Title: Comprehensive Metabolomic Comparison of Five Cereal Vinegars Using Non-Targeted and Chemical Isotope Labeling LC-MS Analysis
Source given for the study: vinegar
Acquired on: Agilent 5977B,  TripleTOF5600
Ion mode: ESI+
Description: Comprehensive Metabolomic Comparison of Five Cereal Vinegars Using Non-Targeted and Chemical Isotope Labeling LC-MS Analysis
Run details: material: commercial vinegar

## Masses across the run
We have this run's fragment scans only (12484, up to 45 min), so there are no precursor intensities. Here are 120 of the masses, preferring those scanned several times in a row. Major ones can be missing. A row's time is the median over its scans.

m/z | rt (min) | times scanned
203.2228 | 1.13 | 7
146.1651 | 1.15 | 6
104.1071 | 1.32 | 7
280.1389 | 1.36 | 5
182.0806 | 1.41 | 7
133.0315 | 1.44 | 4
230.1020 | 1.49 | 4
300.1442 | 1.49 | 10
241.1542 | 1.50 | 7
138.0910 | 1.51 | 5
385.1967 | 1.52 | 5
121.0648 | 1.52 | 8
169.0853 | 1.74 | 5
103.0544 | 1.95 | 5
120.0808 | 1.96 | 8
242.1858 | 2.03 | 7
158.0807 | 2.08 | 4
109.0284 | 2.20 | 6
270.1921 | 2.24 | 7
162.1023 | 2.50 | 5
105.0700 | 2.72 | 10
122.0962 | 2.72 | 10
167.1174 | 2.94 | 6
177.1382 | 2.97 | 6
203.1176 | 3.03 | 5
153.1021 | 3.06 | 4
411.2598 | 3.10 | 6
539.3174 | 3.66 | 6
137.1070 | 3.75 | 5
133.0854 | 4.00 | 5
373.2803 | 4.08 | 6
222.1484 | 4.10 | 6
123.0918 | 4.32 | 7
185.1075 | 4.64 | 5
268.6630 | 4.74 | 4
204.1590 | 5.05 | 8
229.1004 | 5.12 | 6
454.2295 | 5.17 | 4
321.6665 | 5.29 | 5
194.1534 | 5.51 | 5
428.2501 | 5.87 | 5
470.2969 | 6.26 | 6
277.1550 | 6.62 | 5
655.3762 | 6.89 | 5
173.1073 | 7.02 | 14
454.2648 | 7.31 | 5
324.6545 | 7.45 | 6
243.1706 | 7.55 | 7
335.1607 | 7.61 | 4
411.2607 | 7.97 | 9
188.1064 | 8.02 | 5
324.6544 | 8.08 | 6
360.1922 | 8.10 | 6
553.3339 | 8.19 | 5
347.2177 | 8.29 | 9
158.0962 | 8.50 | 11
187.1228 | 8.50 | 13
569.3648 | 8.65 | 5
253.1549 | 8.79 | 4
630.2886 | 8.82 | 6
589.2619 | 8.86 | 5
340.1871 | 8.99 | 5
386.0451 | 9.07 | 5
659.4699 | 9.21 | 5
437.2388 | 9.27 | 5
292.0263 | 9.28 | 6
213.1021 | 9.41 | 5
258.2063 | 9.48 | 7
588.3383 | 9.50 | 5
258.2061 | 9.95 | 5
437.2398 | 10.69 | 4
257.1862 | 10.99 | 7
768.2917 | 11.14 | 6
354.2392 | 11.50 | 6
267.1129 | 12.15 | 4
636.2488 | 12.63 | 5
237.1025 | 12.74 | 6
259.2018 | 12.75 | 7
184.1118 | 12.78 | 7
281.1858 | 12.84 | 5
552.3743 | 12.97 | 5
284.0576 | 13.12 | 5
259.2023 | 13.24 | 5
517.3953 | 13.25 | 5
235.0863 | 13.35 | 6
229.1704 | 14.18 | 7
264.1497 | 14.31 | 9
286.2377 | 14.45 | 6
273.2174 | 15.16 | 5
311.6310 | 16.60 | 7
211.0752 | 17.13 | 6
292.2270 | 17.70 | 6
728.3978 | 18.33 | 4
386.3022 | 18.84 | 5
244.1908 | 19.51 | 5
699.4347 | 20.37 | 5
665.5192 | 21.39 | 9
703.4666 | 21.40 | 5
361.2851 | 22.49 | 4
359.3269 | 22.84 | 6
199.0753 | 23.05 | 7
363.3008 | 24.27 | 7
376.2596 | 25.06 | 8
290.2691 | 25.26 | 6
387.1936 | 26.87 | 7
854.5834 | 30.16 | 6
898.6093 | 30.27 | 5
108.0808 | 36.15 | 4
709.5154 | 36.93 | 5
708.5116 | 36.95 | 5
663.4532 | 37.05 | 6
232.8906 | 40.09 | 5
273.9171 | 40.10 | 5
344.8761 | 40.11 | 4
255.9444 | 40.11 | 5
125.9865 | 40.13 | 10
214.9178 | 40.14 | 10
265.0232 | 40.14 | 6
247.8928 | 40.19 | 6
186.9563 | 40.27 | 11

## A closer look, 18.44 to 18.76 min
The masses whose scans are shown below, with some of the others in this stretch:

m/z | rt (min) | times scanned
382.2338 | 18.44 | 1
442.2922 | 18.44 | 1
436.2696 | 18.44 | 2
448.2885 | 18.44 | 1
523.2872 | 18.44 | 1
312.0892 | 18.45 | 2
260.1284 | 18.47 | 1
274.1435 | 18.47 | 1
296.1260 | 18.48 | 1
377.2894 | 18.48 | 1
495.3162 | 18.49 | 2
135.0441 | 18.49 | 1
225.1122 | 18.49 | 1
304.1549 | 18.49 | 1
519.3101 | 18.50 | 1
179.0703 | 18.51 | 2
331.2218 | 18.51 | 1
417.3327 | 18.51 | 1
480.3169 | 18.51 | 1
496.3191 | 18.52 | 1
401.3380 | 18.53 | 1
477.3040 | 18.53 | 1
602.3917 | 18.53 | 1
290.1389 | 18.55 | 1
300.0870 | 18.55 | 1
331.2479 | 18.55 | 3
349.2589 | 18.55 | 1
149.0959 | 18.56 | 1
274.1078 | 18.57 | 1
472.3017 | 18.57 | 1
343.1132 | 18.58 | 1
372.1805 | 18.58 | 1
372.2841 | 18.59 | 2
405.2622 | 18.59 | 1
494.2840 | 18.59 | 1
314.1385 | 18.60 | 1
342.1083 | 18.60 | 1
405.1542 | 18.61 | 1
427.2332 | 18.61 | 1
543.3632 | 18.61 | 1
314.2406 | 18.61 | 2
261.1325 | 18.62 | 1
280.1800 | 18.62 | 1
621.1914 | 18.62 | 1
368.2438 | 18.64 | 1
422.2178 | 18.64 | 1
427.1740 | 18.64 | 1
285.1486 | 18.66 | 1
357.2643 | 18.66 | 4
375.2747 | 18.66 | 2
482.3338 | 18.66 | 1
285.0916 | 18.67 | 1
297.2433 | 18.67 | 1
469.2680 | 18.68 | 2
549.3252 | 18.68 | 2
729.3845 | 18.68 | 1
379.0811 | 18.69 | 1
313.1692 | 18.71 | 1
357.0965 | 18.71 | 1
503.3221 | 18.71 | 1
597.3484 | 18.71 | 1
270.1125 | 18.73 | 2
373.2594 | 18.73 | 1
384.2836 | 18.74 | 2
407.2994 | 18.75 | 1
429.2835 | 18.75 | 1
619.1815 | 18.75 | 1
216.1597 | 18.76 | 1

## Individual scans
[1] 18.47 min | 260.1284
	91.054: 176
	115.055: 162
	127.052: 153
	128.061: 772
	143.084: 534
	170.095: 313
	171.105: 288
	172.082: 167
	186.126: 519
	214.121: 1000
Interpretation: Low-mass fragments fit 115.055 C9H7+, 91.054 C7H7+. Formula: undetermined. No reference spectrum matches.

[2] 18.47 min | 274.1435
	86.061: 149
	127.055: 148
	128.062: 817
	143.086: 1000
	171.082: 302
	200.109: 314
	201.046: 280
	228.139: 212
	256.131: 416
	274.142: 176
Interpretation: Mass differences fit CH2O2 to 228.139. Low-mass fragments fit 143.086 C11H11+, 127.055 C10H7+. Formula: undetermined. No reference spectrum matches.

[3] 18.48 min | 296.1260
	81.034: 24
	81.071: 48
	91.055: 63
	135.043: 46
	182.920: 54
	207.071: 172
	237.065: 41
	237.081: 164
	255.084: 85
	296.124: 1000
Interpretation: Composition C16H19NNaO3+; not identified further. Another ion of the same compound would help confirm this.

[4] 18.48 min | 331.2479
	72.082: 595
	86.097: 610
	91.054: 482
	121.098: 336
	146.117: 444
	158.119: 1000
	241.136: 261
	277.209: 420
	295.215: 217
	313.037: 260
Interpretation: Low-mass fragments fit 91.054 C7H7+, 86.097 C5H12N+, 72.082 C4H10N+. Formula: undetermined. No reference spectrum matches.

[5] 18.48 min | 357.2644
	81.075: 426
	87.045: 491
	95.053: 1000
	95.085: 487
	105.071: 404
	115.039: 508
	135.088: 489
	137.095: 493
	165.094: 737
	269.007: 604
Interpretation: Tentative composition C20H37O5+. Some main peaks are unassigned, so the spectrum may be mixed.

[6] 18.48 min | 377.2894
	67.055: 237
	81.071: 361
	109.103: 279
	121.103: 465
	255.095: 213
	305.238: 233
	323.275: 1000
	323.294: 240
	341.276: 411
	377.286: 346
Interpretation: Low-mass fragments fit 67.055 C5H7+. Formula: undetermined. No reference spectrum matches.

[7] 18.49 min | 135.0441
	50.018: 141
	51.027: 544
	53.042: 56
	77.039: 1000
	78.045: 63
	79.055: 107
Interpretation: Composition C8H7O2+; not identified further. Estimated probability 0.98.
Annotated peaks: 77.039: C6H5+ (C2H2O2 lost); 79.055: C6H7+ (C2O2 lost)

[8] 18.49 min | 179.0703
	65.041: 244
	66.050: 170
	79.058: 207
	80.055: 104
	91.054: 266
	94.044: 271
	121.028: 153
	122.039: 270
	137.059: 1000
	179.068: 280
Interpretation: Mass differences fit C2H2O to 137.059. Candidate ion formulas, none certain: C10H11O3+, score 0.66. Top candidate: [M+H]+ of C10H10O3. Under C10H11O3+: peaks explained: 137.059 C8H9O2+, 121.028 C7H5O2+, 91.054 C7H7+. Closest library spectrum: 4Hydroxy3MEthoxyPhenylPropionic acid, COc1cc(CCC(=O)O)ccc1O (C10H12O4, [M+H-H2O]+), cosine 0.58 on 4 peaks; too weak to name it.

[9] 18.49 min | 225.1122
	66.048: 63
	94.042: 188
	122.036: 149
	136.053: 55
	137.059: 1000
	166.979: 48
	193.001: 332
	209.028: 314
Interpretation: Tentatively ethyl 3-(4-hydroxy-3-methoxyphenyl)propanoate, CCOC(=O)CCc1ccc(O)c(OC)c1 (C12H16O4, [M+H]+). Estimated probability 0.65.
Annotated peaks: 94.042: C6H6O+•; 122.036: C7H6O2+•; 137.059: C8H9O2+ (C4H8O2 lost)
Possible structures for C12H16O4 [M+H]+ (probability): ethyl 3-(4-hydroxy-3-methoxyphenyl)propanoate, CCOC(=O)CCc1ccc(O)c(OC)c1 0.65; other 0.35

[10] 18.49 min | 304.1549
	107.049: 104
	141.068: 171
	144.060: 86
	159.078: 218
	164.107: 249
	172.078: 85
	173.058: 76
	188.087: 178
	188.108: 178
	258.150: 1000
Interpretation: Likely formula C17H21NO4 ([M+H]+, ion C17H22NO4+). Estimated probability 0.76.
Annotated peaks: 107.049: C7H7O+; 164.107: C10H14NO+; 188.108: C12H14NO+; 258.150: C16H20NO2+ (CH2O2 lost)

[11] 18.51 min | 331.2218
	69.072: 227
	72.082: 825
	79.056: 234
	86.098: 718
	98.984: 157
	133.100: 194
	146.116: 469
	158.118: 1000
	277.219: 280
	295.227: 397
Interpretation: Low-mass fragments fit 86.098 C5H12N+, 72.082 C4H10N+. Formula: undetermined. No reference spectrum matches.

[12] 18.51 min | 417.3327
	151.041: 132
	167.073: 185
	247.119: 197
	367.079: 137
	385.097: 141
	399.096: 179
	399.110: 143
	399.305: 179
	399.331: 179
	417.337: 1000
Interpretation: Formula: undetermined. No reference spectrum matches.

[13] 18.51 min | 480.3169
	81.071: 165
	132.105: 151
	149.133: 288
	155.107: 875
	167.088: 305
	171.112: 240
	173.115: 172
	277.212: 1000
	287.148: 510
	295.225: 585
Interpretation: Likely formula C23H42O9 ([M+NH4]+, ion C23H46NO9+).

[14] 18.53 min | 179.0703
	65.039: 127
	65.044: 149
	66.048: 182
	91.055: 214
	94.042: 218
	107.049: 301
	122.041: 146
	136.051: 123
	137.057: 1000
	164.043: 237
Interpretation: Low-mass fragments fit 91.055 C7H7+, 65.039 C5H5+. Formula: undetermined. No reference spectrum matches.

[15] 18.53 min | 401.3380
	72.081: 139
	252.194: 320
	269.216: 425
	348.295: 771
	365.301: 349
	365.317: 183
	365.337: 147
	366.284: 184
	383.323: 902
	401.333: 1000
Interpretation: Mass differences fit 2 H2O to 365.317. Low-mass fragments fit 72.081 C4H10N+. Formula: undetermined. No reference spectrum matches.

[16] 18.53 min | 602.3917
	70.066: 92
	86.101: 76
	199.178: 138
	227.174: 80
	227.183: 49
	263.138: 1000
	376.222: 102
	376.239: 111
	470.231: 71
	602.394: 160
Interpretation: Likely formula C32H51N5O6 ([M+H]+, ion C32H52N5O6+). Estimated probability 0.81.
Annotated peaks: 70.066: C4H8N+; 263.138: C14H19N2O3+; 376.239: C26H32O2+•; 602.394: C32H52N5O6+ (precursor)

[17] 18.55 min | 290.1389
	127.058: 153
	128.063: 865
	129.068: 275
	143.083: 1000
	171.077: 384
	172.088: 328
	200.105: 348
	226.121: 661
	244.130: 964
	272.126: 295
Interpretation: Likely formula C16H19NO4 ([M+H]+, ion C16H20NO4+).

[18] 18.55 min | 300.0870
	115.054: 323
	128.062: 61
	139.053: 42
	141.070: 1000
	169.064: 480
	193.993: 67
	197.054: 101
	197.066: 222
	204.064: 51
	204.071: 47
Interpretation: Tentative composition C16H14NO5+. Estimated probability 0.82.
Annotated peaks: 115.054: C9H7+; 141.070: C11H9+

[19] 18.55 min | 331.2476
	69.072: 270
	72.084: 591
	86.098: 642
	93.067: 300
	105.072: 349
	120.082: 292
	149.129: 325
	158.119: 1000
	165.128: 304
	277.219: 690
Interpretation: Low-mass fragments fit 120.082 C8H10N+. Formula: undetermined. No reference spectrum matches.

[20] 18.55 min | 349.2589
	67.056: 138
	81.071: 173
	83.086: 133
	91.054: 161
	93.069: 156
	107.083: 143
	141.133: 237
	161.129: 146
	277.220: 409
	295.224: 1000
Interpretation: Tentative composition C18H37O6+. The call may need more than this one scan.

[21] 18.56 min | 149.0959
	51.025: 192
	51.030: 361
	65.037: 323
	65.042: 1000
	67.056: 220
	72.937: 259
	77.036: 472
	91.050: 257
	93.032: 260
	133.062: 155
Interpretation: Likely formula C10H12O ([M+H]+, ion C10H13O+). Some main peaks are unassigned, so the spectrum may be mixed.

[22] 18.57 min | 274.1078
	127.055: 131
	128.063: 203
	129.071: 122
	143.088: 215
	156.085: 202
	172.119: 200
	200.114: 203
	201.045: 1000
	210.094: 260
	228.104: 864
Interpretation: Tentative composition C15H16NO4+. Some main peaks are unassigned, so the spectrum may be mixed.

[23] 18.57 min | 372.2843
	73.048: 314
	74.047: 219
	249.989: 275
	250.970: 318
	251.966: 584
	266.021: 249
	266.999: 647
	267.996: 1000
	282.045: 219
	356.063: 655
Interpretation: Tentative composition C19H38N3O4+. Some main peaks are unassigned, so the spectrum may be mixed.

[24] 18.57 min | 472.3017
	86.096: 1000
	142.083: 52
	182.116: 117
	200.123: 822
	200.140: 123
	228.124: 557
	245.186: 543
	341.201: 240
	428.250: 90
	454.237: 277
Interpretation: Likely formula C23H41N3O7 ([M+H]+, ion C23H42N3O7+). Estimated probability 0.92.
Annotated peaks: 86.096: C5H12N+; 200.140: C9H18N3O2+; 228.124: C11H18NO4+; 245.186: C12H25N2O3+; 341.201: C21H27NO3+•

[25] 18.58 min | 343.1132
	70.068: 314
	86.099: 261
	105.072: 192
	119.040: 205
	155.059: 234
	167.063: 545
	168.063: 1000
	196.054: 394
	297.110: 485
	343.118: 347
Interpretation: Tentative composition C17H16N3O5+. The selected precursor is its M+1 isotope peak.

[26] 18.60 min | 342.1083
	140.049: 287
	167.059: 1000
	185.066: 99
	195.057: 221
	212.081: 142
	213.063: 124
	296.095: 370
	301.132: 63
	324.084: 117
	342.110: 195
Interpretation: Likely formula C17H15N3O5 ([M+H]+, ion C17H16N3O5+). Estimated probability 0.97.
Annotated peaks: 140.049: C10H6N+; 167.059: C11H7N2+; 212.081: C12H10N3O+; 213.063: C9H11NO5+•; 342.110: C17H16N3O5+ (precursor)
Possible structures for C17H15N3O5 [M+H]+ (probability): O=C(O)CCC(NC(=O)c1nccc2c1[nH]c1ccccc12)C(=O)O (in silico) 0.10; O=C(O)CCC(NC(=O)c1cc2c(cn1)[nH]c1ccccc12)C(=O)O (in silico) 0.09; other 0.81

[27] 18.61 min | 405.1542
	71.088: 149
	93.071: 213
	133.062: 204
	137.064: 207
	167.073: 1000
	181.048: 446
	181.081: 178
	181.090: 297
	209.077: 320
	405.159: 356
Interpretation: Candidate ion formulas, none certain: C20H23F2N4OS+, score 0.88. Top candidate: [M+H]+ of C20H22F2N4OS. Under C20H23F2N4OS+: assigned ions: 181.048 C10H10FS+, 93.071 C4H10FO+. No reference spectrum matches.

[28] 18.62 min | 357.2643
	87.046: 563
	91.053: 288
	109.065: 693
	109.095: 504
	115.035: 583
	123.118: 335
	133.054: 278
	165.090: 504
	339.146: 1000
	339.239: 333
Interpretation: Tentative composition C20H37O5+. A better scan would help confirm this. Some main peaks are unassigned, so the spectrum may be mixed.

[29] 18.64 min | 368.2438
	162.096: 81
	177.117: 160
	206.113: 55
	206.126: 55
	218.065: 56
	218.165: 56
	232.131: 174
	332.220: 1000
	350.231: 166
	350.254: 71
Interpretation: Tentative composition C20H34NO5+. A better scan would help confirm this. Estimated probability 0.90.
Annotated peaks: 332.220: C20H30NO3+ (2 H2O lost); 350.231: C20H32NO4+ (H2O lost)

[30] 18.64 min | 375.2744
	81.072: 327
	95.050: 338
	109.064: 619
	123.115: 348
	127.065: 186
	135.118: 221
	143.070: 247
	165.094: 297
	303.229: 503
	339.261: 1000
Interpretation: Tentative composition C20H39O6+. A better scan would help confirm this.

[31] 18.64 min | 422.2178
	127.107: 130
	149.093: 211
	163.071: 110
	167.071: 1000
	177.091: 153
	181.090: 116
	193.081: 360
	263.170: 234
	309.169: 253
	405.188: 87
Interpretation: Tentative composition C22H32NO7+. Estimated probability 0.57.
Annotated peaks: 167.071: C9H11O3+; 177.091: C11H13O2+; 309.169: C17H25O5+
Possible structures for C22H28O7 [M+NH4]+ (probability): COc1cc(CCC(=O)CC(O)CCc2cc(OC)c(O)c(OC)c2)ccc1O 0.13; other 0.87

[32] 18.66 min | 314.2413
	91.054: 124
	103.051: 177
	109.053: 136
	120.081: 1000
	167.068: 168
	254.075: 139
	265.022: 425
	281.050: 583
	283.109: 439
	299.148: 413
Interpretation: Low-mass fragments fit 91.054 C7H7+. Formula: undetermined. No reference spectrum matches.

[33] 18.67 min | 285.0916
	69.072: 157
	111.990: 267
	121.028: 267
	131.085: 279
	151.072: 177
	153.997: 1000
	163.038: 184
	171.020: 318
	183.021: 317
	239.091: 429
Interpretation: Low-mass fragments fit 131.085 C10H11+. Formula: undetermined. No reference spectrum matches.

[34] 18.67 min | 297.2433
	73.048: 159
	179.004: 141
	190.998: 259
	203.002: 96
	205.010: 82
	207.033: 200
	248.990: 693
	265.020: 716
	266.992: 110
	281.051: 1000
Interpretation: Likely siloxane background ion. Estimated probability 0.95.

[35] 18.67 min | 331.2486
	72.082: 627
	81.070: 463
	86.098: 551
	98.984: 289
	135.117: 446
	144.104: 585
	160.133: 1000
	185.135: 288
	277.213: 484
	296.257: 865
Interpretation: Low-mass fragments fit 81.070 C6H9+, 72.082 C4H10N+. Formula: undetermined. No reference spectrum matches.

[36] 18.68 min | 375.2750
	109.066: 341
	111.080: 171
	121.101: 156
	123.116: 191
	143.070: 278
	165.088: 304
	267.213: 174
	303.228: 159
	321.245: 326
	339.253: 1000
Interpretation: Tentative composition C20H39O6+. A better scan would help confirm this. Estimated probability 0.88.
Annotated peaks: 111.080: C7H11O+; 121.101: C9H13+; 123.116: C9H15+; 143.070: C7H11O3+; 339.253: C20H35O4+ (2 H2O lost)

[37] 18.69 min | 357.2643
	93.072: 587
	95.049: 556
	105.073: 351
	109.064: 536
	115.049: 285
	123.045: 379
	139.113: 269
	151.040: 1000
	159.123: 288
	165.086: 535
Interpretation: Tentative composition C20H37O5+.

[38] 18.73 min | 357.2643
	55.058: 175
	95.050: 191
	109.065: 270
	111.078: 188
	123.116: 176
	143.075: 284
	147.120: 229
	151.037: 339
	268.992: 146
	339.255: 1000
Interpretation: Tentative composition C20H37O5+.

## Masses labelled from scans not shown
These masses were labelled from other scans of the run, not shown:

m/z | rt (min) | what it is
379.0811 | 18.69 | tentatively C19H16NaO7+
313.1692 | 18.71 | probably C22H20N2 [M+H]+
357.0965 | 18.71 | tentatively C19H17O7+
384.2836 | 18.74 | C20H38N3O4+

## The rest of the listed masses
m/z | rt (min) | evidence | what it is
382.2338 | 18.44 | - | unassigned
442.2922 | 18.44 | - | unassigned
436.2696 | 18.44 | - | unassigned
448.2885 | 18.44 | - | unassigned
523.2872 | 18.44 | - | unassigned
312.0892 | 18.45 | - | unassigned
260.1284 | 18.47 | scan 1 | unassigned
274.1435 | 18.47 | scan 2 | unassigned
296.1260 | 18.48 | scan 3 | probably C16H19NNaO3+
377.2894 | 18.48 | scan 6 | unassigned
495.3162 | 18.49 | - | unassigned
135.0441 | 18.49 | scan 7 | C8H7O2+
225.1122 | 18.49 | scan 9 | tentatively ethyl 3-(4-hydroxy-3-methoxyphenyl)propanoate, C12H16O4 [M+H]+
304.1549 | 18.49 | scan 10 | probably C17H21NO4 [M+H]+
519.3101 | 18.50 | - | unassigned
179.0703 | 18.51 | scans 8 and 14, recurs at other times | unassigned (perhaps background, or a peak's tail)
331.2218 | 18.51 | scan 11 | unassigned
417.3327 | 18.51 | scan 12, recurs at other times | unassigned (perhaps background, or a peak's tail)
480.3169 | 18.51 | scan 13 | probably C23H42O9 [M+NH4]+
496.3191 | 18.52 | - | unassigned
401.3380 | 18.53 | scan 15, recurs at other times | unassigned (perhaps background, or a peak's tail)
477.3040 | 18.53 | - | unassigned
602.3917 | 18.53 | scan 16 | probably C32H51N5O6 [M+H]+
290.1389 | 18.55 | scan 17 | probably C16H19NO4 [M+H]+
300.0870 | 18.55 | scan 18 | tentatively C16H14NO5+
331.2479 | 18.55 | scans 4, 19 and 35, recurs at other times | unassigned (perhaps background, or a peak's tail)
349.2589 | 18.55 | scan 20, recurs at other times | tentatively C18H37O6+ (perhaps background, or a peak's tail)
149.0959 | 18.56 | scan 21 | probably C10H12O [M+H]+ (the spectrum may be mixed)
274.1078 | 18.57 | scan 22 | tentatively C15H16NO4+ (the spectrum may be mixed)
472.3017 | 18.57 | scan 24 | probably C23H41N3O7 [M+H]+
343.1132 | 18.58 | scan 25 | perhaps an isotope peak of C17H16N3O5+
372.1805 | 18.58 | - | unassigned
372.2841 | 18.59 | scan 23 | tentatively C19H38N3O4+ (the spectrum may be mixed)
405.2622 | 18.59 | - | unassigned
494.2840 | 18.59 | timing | probably [M+Na]+ of the molecule that gives 472.3017 (C23H41N3O7)
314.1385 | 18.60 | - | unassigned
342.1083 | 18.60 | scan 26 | probably C17H15N3O5 [M+H]+
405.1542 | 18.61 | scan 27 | unassigned
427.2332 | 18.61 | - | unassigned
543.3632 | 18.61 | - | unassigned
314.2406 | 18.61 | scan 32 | unassigned
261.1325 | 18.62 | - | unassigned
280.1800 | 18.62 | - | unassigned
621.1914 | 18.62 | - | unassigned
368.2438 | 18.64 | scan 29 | tentatively C20H34NO5+
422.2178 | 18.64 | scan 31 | tentatively C22H32NO7+
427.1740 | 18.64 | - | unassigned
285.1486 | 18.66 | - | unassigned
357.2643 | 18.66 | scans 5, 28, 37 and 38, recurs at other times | tentatively C20H37O5+ (the spectrum may be mixed) (perhaps background, or a peak's tail)
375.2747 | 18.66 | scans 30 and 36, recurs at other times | tentatively C20H39O6+ (perhaps background, or a peak's tail)
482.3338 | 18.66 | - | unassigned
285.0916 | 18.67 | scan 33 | unassigned
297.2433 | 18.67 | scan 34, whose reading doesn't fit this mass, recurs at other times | unassigned (perhaps background, or a peak's tail)
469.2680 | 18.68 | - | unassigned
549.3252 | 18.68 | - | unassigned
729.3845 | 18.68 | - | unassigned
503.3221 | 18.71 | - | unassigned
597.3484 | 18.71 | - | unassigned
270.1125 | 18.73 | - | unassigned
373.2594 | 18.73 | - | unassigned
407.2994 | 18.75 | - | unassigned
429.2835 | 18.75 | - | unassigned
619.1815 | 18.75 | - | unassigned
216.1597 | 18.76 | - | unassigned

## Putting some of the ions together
- At 18.57 min, 2 masses probably come from one molecule, C23H41N3O7: 472.3017 [M+H]+ and 494.2840 [M+Na]+.